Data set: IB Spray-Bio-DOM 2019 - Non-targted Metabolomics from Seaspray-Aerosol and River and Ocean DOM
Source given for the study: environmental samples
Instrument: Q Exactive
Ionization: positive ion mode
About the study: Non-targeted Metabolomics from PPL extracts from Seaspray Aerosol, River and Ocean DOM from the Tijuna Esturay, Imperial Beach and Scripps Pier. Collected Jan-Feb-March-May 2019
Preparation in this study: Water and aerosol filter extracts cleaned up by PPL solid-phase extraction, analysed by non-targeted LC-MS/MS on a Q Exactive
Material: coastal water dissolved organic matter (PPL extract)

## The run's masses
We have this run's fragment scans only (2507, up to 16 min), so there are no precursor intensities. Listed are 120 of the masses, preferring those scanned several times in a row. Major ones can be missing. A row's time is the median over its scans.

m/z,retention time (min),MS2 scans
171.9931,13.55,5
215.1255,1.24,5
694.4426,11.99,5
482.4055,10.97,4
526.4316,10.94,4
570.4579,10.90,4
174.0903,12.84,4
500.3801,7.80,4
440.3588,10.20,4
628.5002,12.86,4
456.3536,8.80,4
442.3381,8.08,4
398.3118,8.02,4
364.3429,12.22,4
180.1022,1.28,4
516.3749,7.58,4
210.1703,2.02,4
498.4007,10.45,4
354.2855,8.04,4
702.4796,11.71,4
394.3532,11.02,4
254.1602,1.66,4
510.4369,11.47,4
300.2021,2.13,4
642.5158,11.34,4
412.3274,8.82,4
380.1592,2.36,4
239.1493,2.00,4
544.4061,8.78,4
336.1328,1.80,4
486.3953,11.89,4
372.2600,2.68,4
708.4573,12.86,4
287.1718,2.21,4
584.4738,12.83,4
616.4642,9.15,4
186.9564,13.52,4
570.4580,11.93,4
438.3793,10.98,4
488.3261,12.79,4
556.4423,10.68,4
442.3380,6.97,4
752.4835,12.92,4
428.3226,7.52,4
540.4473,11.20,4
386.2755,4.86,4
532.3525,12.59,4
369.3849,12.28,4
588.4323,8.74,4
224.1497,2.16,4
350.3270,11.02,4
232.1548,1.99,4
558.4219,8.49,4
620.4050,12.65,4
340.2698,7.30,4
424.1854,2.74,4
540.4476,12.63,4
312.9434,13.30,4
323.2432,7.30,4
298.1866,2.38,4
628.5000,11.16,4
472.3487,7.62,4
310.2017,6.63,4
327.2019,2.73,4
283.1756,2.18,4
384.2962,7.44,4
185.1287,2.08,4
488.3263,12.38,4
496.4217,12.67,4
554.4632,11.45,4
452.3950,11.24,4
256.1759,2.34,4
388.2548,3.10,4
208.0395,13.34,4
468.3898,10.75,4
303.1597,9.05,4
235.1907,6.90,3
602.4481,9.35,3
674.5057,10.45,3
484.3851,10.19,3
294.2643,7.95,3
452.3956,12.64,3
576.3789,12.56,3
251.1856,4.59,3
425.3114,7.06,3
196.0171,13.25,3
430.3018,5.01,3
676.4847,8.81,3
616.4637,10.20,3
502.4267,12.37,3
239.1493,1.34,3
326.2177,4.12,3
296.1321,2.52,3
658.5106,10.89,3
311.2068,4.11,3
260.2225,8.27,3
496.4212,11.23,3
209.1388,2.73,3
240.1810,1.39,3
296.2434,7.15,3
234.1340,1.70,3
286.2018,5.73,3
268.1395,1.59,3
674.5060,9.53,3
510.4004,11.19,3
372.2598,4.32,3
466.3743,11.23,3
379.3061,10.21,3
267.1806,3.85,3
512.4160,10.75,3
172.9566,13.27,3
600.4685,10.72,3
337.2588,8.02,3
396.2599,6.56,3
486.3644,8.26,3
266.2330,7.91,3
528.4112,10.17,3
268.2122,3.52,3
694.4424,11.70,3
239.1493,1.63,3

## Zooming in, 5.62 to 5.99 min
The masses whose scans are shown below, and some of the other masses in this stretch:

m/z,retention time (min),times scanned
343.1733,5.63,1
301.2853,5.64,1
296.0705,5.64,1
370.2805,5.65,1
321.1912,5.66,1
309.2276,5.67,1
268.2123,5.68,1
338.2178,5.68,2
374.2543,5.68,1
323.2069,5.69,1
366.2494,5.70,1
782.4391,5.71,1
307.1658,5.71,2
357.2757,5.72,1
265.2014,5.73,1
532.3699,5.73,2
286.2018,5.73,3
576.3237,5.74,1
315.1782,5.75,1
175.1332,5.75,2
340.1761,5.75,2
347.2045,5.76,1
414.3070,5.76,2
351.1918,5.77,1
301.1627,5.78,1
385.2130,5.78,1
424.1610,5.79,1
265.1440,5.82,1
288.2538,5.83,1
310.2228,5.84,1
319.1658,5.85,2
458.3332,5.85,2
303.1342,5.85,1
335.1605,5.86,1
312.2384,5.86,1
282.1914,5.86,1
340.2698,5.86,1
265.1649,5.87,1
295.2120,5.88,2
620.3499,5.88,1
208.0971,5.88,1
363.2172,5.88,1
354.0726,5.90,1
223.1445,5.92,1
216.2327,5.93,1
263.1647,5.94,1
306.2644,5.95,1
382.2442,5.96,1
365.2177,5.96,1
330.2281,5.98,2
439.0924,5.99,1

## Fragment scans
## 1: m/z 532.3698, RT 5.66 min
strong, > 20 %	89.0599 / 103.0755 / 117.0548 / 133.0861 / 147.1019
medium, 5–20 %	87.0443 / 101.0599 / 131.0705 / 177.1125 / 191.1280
Likely formula C24H50O11 ([M+NH4]+, ion C24H54NO11+). Class: Organooxygen compounds.
Peak assignments:
- 87.0443: C4H7O2+
- 89.0599: C4H9O2+
- 101.0599: C5H9O2+
- 103.0755: C5H11O2+
- 117.0548: C5H9O3+
- 131.0705: C6H11O3+
- 147.1019: C7H15O3+
- 177.1125: C8H17O4+
- 191.1280: C9H19O4+
Candidates for C24H50O11 [M+NH4]+, with the chance of each:
- 11% COCCOCCOCCOCCOCCOCCOCCOCCOCCOCCOC(C)C
- 89% not listed

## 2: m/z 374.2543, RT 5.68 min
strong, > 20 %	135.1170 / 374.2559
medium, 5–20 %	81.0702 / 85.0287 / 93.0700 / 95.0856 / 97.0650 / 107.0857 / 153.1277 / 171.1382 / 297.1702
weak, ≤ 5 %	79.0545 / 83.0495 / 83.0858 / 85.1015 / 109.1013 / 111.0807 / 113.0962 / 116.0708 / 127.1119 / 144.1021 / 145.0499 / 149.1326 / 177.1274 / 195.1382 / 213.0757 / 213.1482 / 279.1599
Fragments are those of a acylcarnitine. Mass fits CAR 12:1;O2, C19H35NO6, as [M+H]+.
Peak assignments:
- 79.0545: C6H7+
- 81.0702: C6H9+
- 83.0495: C5H7O+
- 83.0858: C6H11+
- 85.0287: C4H5O2+
- 85.1015: C6H13+
- 93.0700: C7H9+
- 95.0856: C7H11+
- 97.0650: C6H9O+
- 107.0857: C8H11+
- 109.1013: C8H13+
- 111.0807: C7H11O+
- 113.0962: C7H13O+
- 116.0708: C5H10NO2+
- 127.1119: C8H15O+
- 135.1170: C10H15+
- 144.1021: C7H14NO2+
- 145.0499: C6H9O4+
- 149.1326: C11H17+
- 153.1277: C10H17O+
- 171.1382: C10H19O2+
- 177.1274: C12H17O+
- 195.1382: C12H19O2+
- 213.1482: C12H21O3+
- 279.1599: C16H23O4+
- 297.1702: C16H25O5+
- 374.2559: C19H36NO6+ (precursor)

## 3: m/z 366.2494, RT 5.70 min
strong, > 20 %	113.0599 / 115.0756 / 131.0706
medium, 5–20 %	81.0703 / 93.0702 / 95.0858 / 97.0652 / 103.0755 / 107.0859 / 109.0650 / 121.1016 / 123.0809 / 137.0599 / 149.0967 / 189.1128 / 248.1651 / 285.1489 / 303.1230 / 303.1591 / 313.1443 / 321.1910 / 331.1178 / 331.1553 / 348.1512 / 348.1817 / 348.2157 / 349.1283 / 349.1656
Likely formula C17H32O7 ([M+NH4]+, ion C17H36NO7+). A better scan would help confirm this.
Peak assignments:
- 81.0703: C6H9+
- 93.0702: C7H9+
- 95.0858: C7H11+
- 97.0652: C6H9O+
- 103.0755: C5H11O2+
- 107.0859: C8H11+
- 109.0650: C7H9O+
- 113.0599: C6H9O2+
- 115.0756: C6H11O2+
- 121.1016: C9H13+
- 123.0809: C8H11O+
- 131.0706: C6H11O3+
- 137.0599: C8H9O2+
- 149.0967: C10H13O+
- 189.1128: C9H17O4+
- 248.1651: C15H22NO2+
- 321.1910: C15H29O7+ loss of C2H7N

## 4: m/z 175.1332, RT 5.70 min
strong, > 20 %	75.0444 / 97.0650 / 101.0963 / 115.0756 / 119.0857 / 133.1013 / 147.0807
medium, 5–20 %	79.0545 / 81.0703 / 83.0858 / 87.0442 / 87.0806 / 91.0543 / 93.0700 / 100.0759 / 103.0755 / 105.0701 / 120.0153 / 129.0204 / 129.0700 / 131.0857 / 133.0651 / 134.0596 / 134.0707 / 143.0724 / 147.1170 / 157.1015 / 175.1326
Likely formula C9H18O3 ([M+H]+, ion C9H19O3+).
Peak assignments:
- 75.0444: C3H7O2+
- 79.0545: C6H7+
- 81.0703: C6H9+
- 83.0858: C6H11+ loss of C3H8O3
- 87.0442: C4H7O2+ loss of C5H12O
- 87.0806: C5H11O+ loss of C4H8O2
- 91.0543: C7H7+
- 93.0700: C7H9+
- 97.0650: C6H9O+
- 101.0963: C6H13O+ loss of C3H6O2
- 103.0755: C5H11O2+ loss of C4H8O
- 105.0701: C8H9+
- 115.0756: C6H11O2+ loss of C3H8O
- 175.1326: C9H19O3+ (precursor)

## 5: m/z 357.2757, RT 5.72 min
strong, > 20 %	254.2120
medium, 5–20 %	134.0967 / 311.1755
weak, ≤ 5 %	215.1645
Likely formula C19H36N2O4 ([M+H]+, ion C19H37N2O4+).
Peak assignments:
- 134.0967: C9H12N+
- 215.1645: C12H23O3+
- 254.2120: C15H28NO2+

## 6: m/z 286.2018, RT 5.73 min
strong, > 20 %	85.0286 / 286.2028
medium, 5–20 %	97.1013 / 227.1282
Composition C15H28NO4+; not identified further. Class: Fatty Acyls.
Peak assignments:
- 85.0286: C4H5O2+
- 97.1013: C7H13+
- 227.1282: C12H19O4+ loss of C3H9N
- 286.2028: C15H28NO4+ (precursor)

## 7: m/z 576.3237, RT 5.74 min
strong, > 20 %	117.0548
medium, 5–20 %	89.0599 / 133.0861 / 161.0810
Likely formula C24H46O14 ([M+NH4]+, ion C24H50NO14+). Class: Carboxylic acids and derivatives.
Peak assignments:
- 89.0599: C4H9O2+
- 117.0548: C5H9O3+
- 161.0810: C7H13O4+
Candidates for C24H46O14 [M+NH4]+, with the chance of each:
- 24% O=C(O)CCOCCOCCOCCOCCOCCOCCOCCOCCOCCOCCC(=O)O
- 22% COC(=O)COCCOCCOCCOCCOCCOCCOCCOCCOCCOCC(=O)OC
- 54% not listed

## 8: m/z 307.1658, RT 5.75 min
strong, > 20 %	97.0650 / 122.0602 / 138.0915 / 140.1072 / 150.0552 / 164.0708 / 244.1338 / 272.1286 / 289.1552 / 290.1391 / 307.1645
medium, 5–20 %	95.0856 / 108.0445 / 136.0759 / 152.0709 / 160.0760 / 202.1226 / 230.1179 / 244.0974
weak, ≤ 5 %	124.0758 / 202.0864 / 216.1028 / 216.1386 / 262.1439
Composition C16H23N2O4+; not identified further.
Peak assignments:
- 95.0856: C7H11+
- 97.0650: C6H9O+
- 108.0445: C6H6NO+
- 122.0602: C7H8NO+
- 124.0758: C7H10NO+
- 136.0759: C8H10NO+
- 138.0915: C8H12NO+
- 140.1072: C8H14NO+
- 150.0552: C8H8NO2+
- 152.0709: C8H10NO2+
- 160.0760: C10H10NO+
- 164.0708: C9H10NO2+
- 202.0864: C12H12NO2+
- 202.1226: C13H16NO+
- 216.1028: C13H14NO2+ loss of C3H9NO2
- 216.1386: C14H18NO+ loss of C2H5NO3
- 230.1179: C14H16NO2+ loss of C2H7NO2
- 244.0974: C14H14NO3+
- 244.1338: C15H18NO2+ loss of CH5NO2
- 262.1439: C15H20NO3+ loss of CH3NO
- 272.1286: C16H18NO3+ loss of H2O + NH3
- 289.1552: C16H21N2O3+ loss of H2O
- 290.1391: C16H20NO4+ loss of NH3
- 307.1645: C16H23N2O4+ (precursor)

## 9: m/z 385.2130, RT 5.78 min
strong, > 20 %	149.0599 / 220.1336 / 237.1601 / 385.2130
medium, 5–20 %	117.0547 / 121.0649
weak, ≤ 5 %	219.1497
Composition C22H29N2O4+; not identified further.
Peak assignments:
- 117.0547: C5H9O3+
- 121.0649: C8H9O+
- 149.0599: C9H9O2+
- 219.1497: C13H19N2O+
- 220.1336: C13H18NO2+
- 237.1601: C13H21N2O2+
- 385.2130: C22H29N2O4+ (precursor)

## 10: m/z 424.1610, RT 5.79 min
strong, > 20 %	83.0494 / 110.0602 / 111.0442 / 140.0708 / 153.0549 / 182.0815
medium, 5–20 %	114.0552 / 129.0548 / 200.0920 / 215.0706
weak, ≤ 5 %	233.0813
Likely formula C20H25NO9 ([M+H]+, ion C20H26NO9+).
Peak assignments:
- 83.0494: C5H7O+
- 110.0602: C6H8NO+
- 111.0442: C6H7O2+
- 114.0552: C5H8NO2+
- 129.0548: C6H9O3+
- 140.0708: C7H10NO2+
- 153.0549: C8H9O3+
- 182.0815: C9H12NO3+
- 200.0920: C9H14NO4+
- 215.0706: C13H11O3+
- 233.0813: C13H13O4+

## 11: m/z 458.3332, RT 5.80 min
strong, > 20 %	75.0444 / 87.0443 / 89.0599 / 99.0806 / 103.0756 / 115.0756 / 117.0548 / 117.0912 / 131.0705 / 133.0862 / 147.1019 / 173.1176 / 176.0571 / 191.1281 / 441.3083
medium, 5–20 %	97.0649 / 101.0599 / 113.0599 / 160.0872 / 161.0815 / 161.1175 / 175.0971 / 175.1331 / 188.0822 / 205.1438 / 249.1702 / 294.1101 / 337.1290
Likely formula C21H44O9 ([M+NH4]+, ion C21H48NO9+).
Peak assignments:
- 75.0444: C3H7O2+
- 87.0443: C4H7O2+
- 89.0599: C4H9O2+
- 97.0649: C6H9O+
- 99.0806: C6H11O+
- 101.0599: C5H9O2+
- 103.0756: C5H11O2+
- 113.0599: C6H9O2+
- 115.0756: C6H11O2+
- 117.0548: C5H9O3+
- 117.0912: C6H13O2+
- 131.0705: C6H11O3+
- 147.1019: C7H15O3+
- 161.0815: C7H13O4+
- 161.1175: C8H17O3+
- 173.1176: C9H17O3+
- 175.0971: C8H15O4+
- 175.1331: C9H19O3+
- 191.1281: C9H19O4+
- 205.1438: C10H21O4+
- 249.1702: C12H25O5+

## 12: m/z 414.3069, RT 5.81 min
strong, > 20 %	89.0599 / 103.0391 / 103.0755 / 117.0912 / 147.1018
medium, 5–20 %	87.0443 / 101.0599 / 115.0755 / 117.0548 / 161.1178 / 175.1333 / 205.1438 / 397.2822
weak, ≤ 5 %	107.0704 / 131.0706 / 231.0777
Likely formula C19H40O8 ([M+NH4]+, ion C19H44NO8+). Class: Organooxygen compounds.
Peak assignments:
- 87.0443: C4H7O2+
- 89.0599: C4H9O2+
- 101.0599: C5H9O2+
- 103.0391: C4H7O3+
- 103.0755: C5H11O2+
- 107.0704: C4H11O3+
- 115.0755: C6H11O2+
- 117.0548: C5H9O3+
- 117.0912: C6H13O2+
- 131.0706: C6H11O3+
- 147.1018: C7H15O3+
- 161.1178: C8H17O3+
- 175.1333: C9H19O3+
- 205.1438: C10H21O4+

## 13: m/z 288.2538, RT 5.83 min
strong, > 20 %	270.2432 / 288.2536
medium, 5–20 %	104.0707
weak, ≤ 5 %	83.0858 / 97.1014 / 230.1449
Likely formula C16H33NO3 ([M+H]+, ion C16H34NO3+).
Peak assignments:
- 83.0858: C6H11+
- 97.1014: C7H13+
- 104.0707: C4H10NO2+
- 270.2432: C16H32NO2+ loss of H2O
- 288.2536: C16H34NO3+ (precursor)
Candidates for C16H33NO3 [M+H]+, with the chance of each:
- 30% carboxymethyl-(2-hydroxydodecyl)-dimethylazanium, CCCCCCCCCCC(O)C[N+](C)(C)CC(=O)[O-]
- 70% not listed

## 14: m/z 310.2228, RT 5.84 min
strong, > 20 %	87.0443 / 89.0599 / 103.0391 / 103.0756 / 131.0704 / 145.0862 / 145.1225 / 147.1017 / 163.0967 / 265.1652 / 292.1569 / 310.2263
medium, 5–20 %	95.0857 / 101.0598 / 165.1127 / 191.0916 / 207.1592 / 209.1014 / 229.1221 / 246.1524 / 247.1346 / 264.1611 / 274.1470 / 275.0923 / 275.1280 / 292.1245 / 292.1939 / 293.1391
Composition C14H32NO6+; not identified further.
Peak assignments:
- 87.0443: C4H7O2+
- 89.0599: C4H9O2+
- 95.0857: C7H11+
- 101.0598: C5H9O2+
- 103.0391: C4H7O3+
- 103.0756: C5H11O2+
- 131.0704: C6H11O3+
- 145.0862: C7H13O3+
- 145.1225: C8H17O2+
- 147.1017: C7H15O3+
- 163.0967: C7H15O4+
- 165.1127: C7H17O4+
- 207.1592: C10H23O4+
- 209.1014: C8H17O6+
- 265.1652: C12H25O6+ loss of C2H7N
- 310.2263: C14H32NO6+ (precursor)

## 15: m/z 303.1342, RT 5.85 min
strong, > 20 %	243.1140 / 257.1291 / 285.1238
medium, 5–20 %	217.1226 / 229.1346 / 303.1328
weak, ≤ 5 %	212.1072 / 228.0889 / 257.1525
Composition C16H19N2O4+; not identified further.
Peak assignments:
- 212.1072: C14H14NO+ loss of C2H5NO3
- 217.1226: C14H17O2+ loss of C2H2N2O2
- 229.1346: C14H17N2O+ loss of C2H2O3
- 243.1140: C14H15N2O2+ loss of C2H4O2
- 257.1291: C15H17N2O2+ loss of CH2O2
- 285.1238: C16H17N2O3+ loss of H2O
- 303.1328: C16H19N2O4+ (precursor)

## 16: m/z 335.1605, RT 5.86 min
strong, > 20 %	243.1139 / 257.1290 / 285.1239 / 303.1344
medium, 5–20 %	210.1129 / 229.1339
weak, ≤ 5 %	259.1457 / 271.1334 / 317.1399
Likely formula C17H22N2O5 ([M+H]+, ion C17H23N2O5+).
Peak assignments:
- 210.1129: C11H16NO3+
- 229.1339: C14H17N2O+
- 243.1139: C14H15N2O2+ loss of C3H8O3
- 257.1290: C15H17N2O2+ loss of C2H6O3
- 285.1239: C16H17N2O3+
- 303.1344: C16H19N2O4+ loss of CH4O

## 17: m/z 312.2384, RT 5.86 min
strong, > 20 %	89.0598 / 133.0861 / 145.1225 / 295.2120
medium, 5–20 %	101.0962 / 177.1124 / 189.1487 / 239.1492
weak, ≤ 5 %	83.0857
[M+NH4]+ of C14H30O6, probably 2-[2-[2-[2-(2-butoxyethoxy)ethoxy]ethoxy]ethoxy]ethanol, CCCCOCCOCCOCCOCCOCCO. Class: Organooxygen compounds.
Peak assignments:
- 83.0857: C6H11+
- 89.0598: C4H9O2+ (piece *CCOCCO)
- 101.0962: C6H13O+ (piece *CCOCCCC)
- 145.1225: C8H17O2+ (piece *CCOCCOCCCC)
- 239.1492: C10H23O6+ (piece *OCCOCCOCCOCCOCCO)
- 295.2120: C14H31O6+ loss of NH3
Candidates for C14H30O6 [M+NH4]+, with the chance of each:
- 73% 2-[2-[2-[2-(2-butoxyethoxy)ethoxy]ethoxy]ethoxy]ethanol, CCCCOCCOCCOCCOCCOCCO
- 27% not listed

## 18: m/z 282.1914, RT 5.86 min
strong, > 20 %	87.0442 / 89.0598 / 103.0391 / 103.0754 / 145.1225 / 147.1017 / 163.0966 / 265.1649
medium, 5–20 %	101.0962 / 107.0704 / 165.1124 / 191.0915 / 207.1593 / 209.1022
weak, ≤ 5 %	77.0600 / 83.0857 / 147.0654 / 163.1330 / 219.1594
[M+NH4]+ of C12H24O6; best candidate, uncertain: 2-[2-[2-(2-butoxyethoxy)ethoxy]ethoxy]acetic acid, CCCCOCCOCCOCCOCC(=O)O. Class: Carboxylic acids and derivatives.
Peak assignments:
- 77.0600: C3H9O2+
- 83.0857: C6H11+
- 87.0442: C4H7O2+
- 89.0598: C4H9O2+
- 101.0962: C6H13O+
- 103.0391: C4H7O3+
- 103.0754: C5H11O2+
- 107.0704: C4H11O3+
- 145.1225: C8H17O2+
- 147.0654: C6H11O4+
- 147.1017: C7H15O3+
- 163.0966: C7H15O4+
- 163.1330: C8H19O3+
- 165.1124: C7H17O4+
- 207.1593: C10H23O4+ loss of C2H5NO2
- 209.1022: C8H17O6+ loss of C4H11N
- 219.1594: C11H23O4+ loss of CH5NO2
- 265.1649: C12H25O6+ loss of NH3
Candidates for C12H24O6 [M+NH4]+, with the chance of each:
- 52% 2-[2-[2-(2-butoxyethoxy)ethoxy]ethoxy]acetic acid, CCCCOCCOCCOCCOCC(=O)O
- 48% not listed

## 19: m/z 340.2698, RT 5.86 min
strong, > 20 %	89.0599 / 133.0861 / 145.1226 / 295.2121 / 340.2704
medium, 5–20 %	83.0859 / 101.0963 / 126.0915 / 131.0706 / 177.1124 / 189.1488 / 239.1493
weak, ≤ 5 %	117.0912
Likely formula C16H34O6 ([M+NH4]+, ion C16H38NO6+). Class: Organooxygen compounds.
Peak assignments:
- 83.0859: C6H11+
- 89.0599: C4H9O2+
- 101.0963: C6H13O+
- 117.0912: C6H13O2+
- 131.0706: C6H11O3+
- 145.1226: C8H17O2+
- 177.1124: C8H17O4+
- 239.1493: C10H23O6+
- 295.2121: C14H31O6+ loss of C2H7N
- 340.2704: C16H38NO6+ (precursor)
Candidates for C16H34O6 [M+NH4]+, with the chance of each:
- 8% CCCCOCCOCCOCCOCCOCCOCC
- 8% 2-[2-[2-[2-(2-hexoxyethoxy)ethoxy]ethoxy]ethoxy]ethanol, CCCCCCOCCOCCOCCOCCOCCO
- 84% not listed

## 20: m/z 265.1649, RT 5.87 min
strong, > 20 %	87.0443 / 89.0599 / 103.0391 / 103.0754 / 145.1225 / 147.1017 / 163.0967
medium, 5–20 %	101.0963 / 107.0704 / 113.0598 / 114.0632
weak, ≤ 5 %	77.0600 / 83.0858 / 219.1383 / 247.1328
Comes out with scan 18, and together they fit one molecule, C12H24O6, as [M+NH4]+ there and [M+H]+ here. So this ion is probably C12H25O6+.
Peak assignments:
- 77.0600: C3H9O2+
- 83.0858: C6H11+
- 87.0443: C4H7O2+
- 89.0599: C4H9O2+
- 101.0963: C6H13O+
- 103.0391: C4H7O3+
- 103.0754: C5H11O2+
- 107.0704: C4H11O3+
- 113.0598: C6H9O2+
- 145.1225: C8H17O2+
- 147.1017: C7H15O3+
- 163.0967: C7H15O4+
Candidates for C12H24O6 [M+H]+, with the chance of each:
- 18% 2-[2-[2-(2-butoxyethoxy)ethoxy]ethoxy]acetic acid, CCCCOCCOCCOCCOCC(=O)O
- 82% not listed

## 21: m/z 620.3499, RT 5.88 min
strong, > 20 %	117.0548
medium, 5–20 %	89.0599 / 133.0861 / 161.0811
[M+NH4]+ of C26H50O15; best candidate, uncertain: COC(=O)COCCOCCOCCOCCOCCOCCOCCOCCOCCOCCOCC(=O)OC. Class: Carboxylic acids and derivatives.
Peak assignments:
- 89.0599: C4H9O2+
- 117.0548: C5H9O3+
- 161.0811: C7H13O4+
Candidates for C26H50O15 [M+NH4]+, with the chance of each:
- 61% COC(=O)COCCOCCOCCOCCOCCOCCOCCOCCOCCOCCOCC(=O)OC
- 4% O=C(O)CCOCCOCCOCCOCCOCCOCCOCCOCCOCCOCCOCCC(=O)O
- 35% not listed

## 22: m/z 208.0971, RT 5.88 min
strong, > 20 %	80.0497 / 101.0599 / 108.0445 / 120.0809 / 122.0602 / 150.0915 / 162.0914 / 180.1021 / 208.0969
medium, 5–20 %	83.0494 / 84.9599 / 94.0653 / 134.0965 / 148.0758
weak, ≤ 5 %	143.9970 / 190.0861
Composition C11H14NO3+; not identified further.
Peak assignments:
- 80.0497: C5H6N+
- 83.0494: C5H7O+
- 94.0653: C6H8N+
- 101.0599: C5H9O2+
- 108.0445: C6H6NO+
- 120.0809: C8H10N+ loss of C3H4O3
- 122.0602: C7H8NO+ loss of C4H6O2
- 134.0965: C9H12N+ loss of C2H2O3
- 148.0758: C9H10NO+ loss of C2H4O2
- 150.0915: C9H12NO+ loss of C2H2O2
- 162.0914: C10H12NO+ loss of CH2O2
- 180.1021: C10H14NO2+ loss of CO
- 190.0861: C11H12NO2+ loss of H2O
- 208.0969: C11H14NO3+ (precursor)
Candidates, with the chance of each:
- 6% 5-[2-formyl-5-(hydroxymethyl)pyrrol-1-yl]pentanoic acid, O=Cc1ccc(CO)n1CCCCC(=O)O as [M+H-H2O]+ (in silico)
- 6% CC(C)C1C(=O)OCc2ccc(C=O)n21 as [M+H]+
- 3% CC(CC(=O)O)Cn1c(C=O)ccc1CO as [M+H-H2O]+ (in silico)
- 85% not listed

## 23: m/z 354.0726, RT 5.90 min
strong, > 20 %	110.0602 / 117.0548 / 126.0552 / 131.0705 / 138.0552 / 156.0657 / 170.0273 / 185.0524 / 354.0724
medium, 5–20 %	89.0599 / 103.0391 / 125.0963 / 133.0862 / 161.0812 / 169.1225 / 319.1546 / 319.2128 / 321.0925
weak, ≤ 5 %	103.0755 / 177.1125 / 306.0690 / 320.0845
[M+H]+ of C15H13F2N3O3S; probably 4'-O-Demethyl pantoprazole sulfide, COc1c(CSc2nc3ccc(OC(F)F)cc3[nH]2)[nH]ccc1=O or a near isomer. Class: Benzimidazoles.
Peak assignments:
- 103.0391: C4H7O3+
- 103.0755: C5H11O2+
- 110.0602: C6H8NO+
- 117.0548: C5H9O3+
- 126.0552: C6H8NO2+
- 131.0705: C6H11O3+
- 138.0552: C7H8NO2+
- 170.0273: C7H8NO2S+
- 185.0524: C8H7F2N2O+
- 306.0690: C14H10F2N3O3+ loss of CH4S
- 320.0845: C15H12F2N3O3+ loss of H2S
- 321.0925: C15H13F2N3O3+•
- 354.0724: C15H14F2N3O3S+ (precursor)
Candidates for C15H13F2N3O3S [M+H]+, with the chance of each:
- 39% 4'-O-Demethyl pantoprazole sulfide, COc1c(CSc2nc3ccc(OC(F)F)cc3[nH]2)[nH]ccc1=O
- 61% not listed

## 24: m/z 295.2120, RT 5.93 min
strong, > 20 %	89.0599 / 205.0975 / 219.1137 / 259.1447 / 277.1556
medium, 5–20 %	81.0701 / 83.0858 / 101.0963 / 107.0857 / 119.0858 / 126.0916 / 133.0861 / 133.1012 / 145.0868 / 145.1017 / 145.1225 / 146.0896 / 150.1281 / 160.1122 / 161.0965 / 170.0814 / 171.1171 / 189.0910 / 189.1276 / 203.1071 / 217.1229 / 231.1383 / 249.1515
Elutes with scan 17, and together they fit one molecule, C14H30O6, as [M+NH4]+ there and [M+H]+ here. The ion is then C14H31O6+.

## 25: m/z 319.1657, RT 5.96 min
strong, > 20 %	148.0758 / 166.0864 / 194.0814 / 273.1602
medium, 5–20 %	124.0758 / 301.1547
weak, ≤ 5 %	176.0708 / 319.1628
Likely formula C17H22N2O4 ([M+H]+, ion C17H23N2O4+).
Peak assignments:
- 124.0758: C7H10NO+
- 148.0758: C9H10NO+
- 166.0864: C9H12NO2+
- 176.0708: C10H10NO2+
- 194.0814: C10H12NO3+
- 273.1602: C16H21N2O2+ loss of CH2O2
- 301.1547: C17H21N2O3+ loss of H2O
- 319.1628: C17H23N2O4+ (precursor)

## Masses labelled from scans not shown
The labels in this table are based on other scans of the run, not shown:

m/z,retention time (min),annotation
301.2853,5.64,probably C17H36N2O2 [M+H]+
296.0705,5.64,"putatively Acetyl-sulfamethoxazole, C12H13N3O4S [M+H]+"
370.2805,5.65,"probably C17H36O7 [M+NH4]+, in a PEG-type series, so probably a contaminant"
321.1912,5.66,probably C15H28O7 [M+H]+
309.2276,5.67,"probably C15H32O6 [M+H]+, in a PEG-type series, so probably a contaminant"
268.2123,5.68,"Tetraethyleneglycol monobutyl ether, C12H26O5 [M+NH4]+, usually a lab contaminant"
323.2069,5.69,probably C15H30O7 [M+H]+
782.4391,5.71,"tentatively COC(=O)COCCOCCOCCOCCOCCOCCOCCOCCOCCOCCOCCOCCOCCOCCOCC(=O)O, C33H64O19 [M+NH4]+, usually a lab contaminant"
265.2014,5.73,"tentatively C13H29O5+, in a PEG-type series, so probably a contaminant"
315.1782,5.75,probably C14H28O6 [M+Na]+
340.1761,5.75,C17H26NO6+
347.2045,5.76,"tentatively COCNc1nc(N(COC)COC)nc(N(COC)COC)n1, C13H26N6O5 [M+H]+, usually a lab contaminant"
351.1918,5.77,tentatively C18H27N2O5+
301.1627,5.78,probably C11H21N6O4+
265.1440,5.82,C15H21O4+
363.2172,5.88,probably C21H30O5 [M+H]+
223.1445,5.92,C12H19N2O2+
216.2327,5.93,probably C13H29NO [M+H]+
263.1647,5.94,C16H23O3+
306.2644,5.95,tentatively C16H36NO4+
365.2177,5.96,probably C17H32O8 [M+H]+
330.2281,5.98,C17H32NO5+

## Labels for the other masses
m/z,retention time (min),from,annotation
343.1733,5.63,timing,probably [M+Na]+ of the molecule that gives 321.1912 (C15H28O7)
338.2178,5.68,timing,probably [M+NH4]+ of the molecule that gives 321.1912 (C15H28O7)
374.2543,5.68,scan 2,"CAR 12:1;O2, C19H35NO6 [M+H]+"
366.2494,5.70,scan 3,probably C17H32O7 [M+NH4]+
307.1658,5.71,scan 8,C16H23N2O4+
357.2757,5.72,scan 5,probably C19H36N2O4 [M+H]+
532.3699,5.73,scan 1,"probably C24H50O11 [M+NH4]+, in a PEG-type series, so probably a contaminant"
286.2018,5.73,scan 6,C15H28NO4+
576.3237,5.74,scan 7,probably C24H46O14 [M+NH4]+
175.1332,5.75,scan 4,probably C9H18O3 [M+H]+
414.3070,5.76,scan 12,"probably C19H40O8 [M+NH4]+, in a PEG-type series, so probably a contaminant"
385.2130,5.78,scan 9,C22H29N2O4+
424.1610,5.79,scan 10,probably C20H25NO9 [M+H]+
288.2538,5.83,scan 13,probably C16H33NO3 [M+H]+
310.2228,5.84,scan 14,C14H32NO6+
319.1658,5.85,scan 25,probably C17H22N2O4 [M+H]+
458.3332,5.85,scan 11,"probably C21H44O9 [M+NH4]+, in a PEG-type series, so probably a contaminant"
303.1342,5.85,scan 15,C16H19N2O4+
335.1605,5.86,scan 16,probably C17H22N2O5 [M+H]+
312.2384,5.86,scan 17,"likely 2-[2-[2-[2-(2-butoxyethoxy)ethoxy]ethoxy]ethoxy]ethanol, C14H30O6 [M+NH4]+, usually a lab contaminant"
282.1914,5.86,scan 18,"tentatively 2-[2-[2-(2-butoxyethoxy)ethoxy]ethoxy]acetic acid, C12H24O6 [M+NH4]+, usually a lab contaminant"
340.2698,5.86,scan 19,probably C16H34O6 [M+NH4]+
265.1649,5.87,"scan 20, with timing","probably [M+H]+ of the molecule that gives 282.1914 (C12H24O6), usually a lab contaminant"
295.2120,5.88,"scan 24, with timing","probably [M+H]+ of the molecule that gives 312.2384 (C14H30O6), usually a lab contaminant"
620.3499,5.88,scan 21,"tentatively COC(=O)COCCOCCOCCOCCOCCOCCOCCOCCOCCOCCOCC(=O)OC, C26H50O15 [M+NH4]+, usually a lab contaminant"
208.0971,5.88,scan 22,C11H14NO3+
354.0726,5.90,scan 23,"likely 4'-O-Demethyl pantoprazole sulfide or an isomer, C15H13F2N3O3S [M+H]+"
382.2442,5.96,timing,probably [M+NH4]+ of the molecule that gives 365.2177 (C17H32O8)
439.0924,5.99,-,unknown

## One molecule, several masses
- At 5.66 min, 3 masses probably come from one molecule, C15H28O7: 321.1912 [M+H]+, 343.1733 [M+Na]+ and 338.2178 [M+NH4]+.
- At 5.86 min, 2 masses probably come from one molecule, likely 2-[2-[2-[2-(2-butoxyethoxy)ethoxy]ethoxy]ethoxy]ethanol (C14H30O6), usually a lab contaminant: 312.2384 [M+NH4]+ and 295.2120 [M+H]+.
- At 5.86 min, 2 masses probably come from one molecule, tentatively 2-[2-[2-(2-butoxyethoxy)ethoxy]ethoxy]acetic acid (C12H24O6), usually a lab contaminant: 282.1914 [M+NH4]+ and 265.1649 [M+H]+.
- At 5.96 min, 2 masses probably come from one molecule, C17H32O8: 365.2177 [M+H]+ and 382.2442 [M+NH4]+.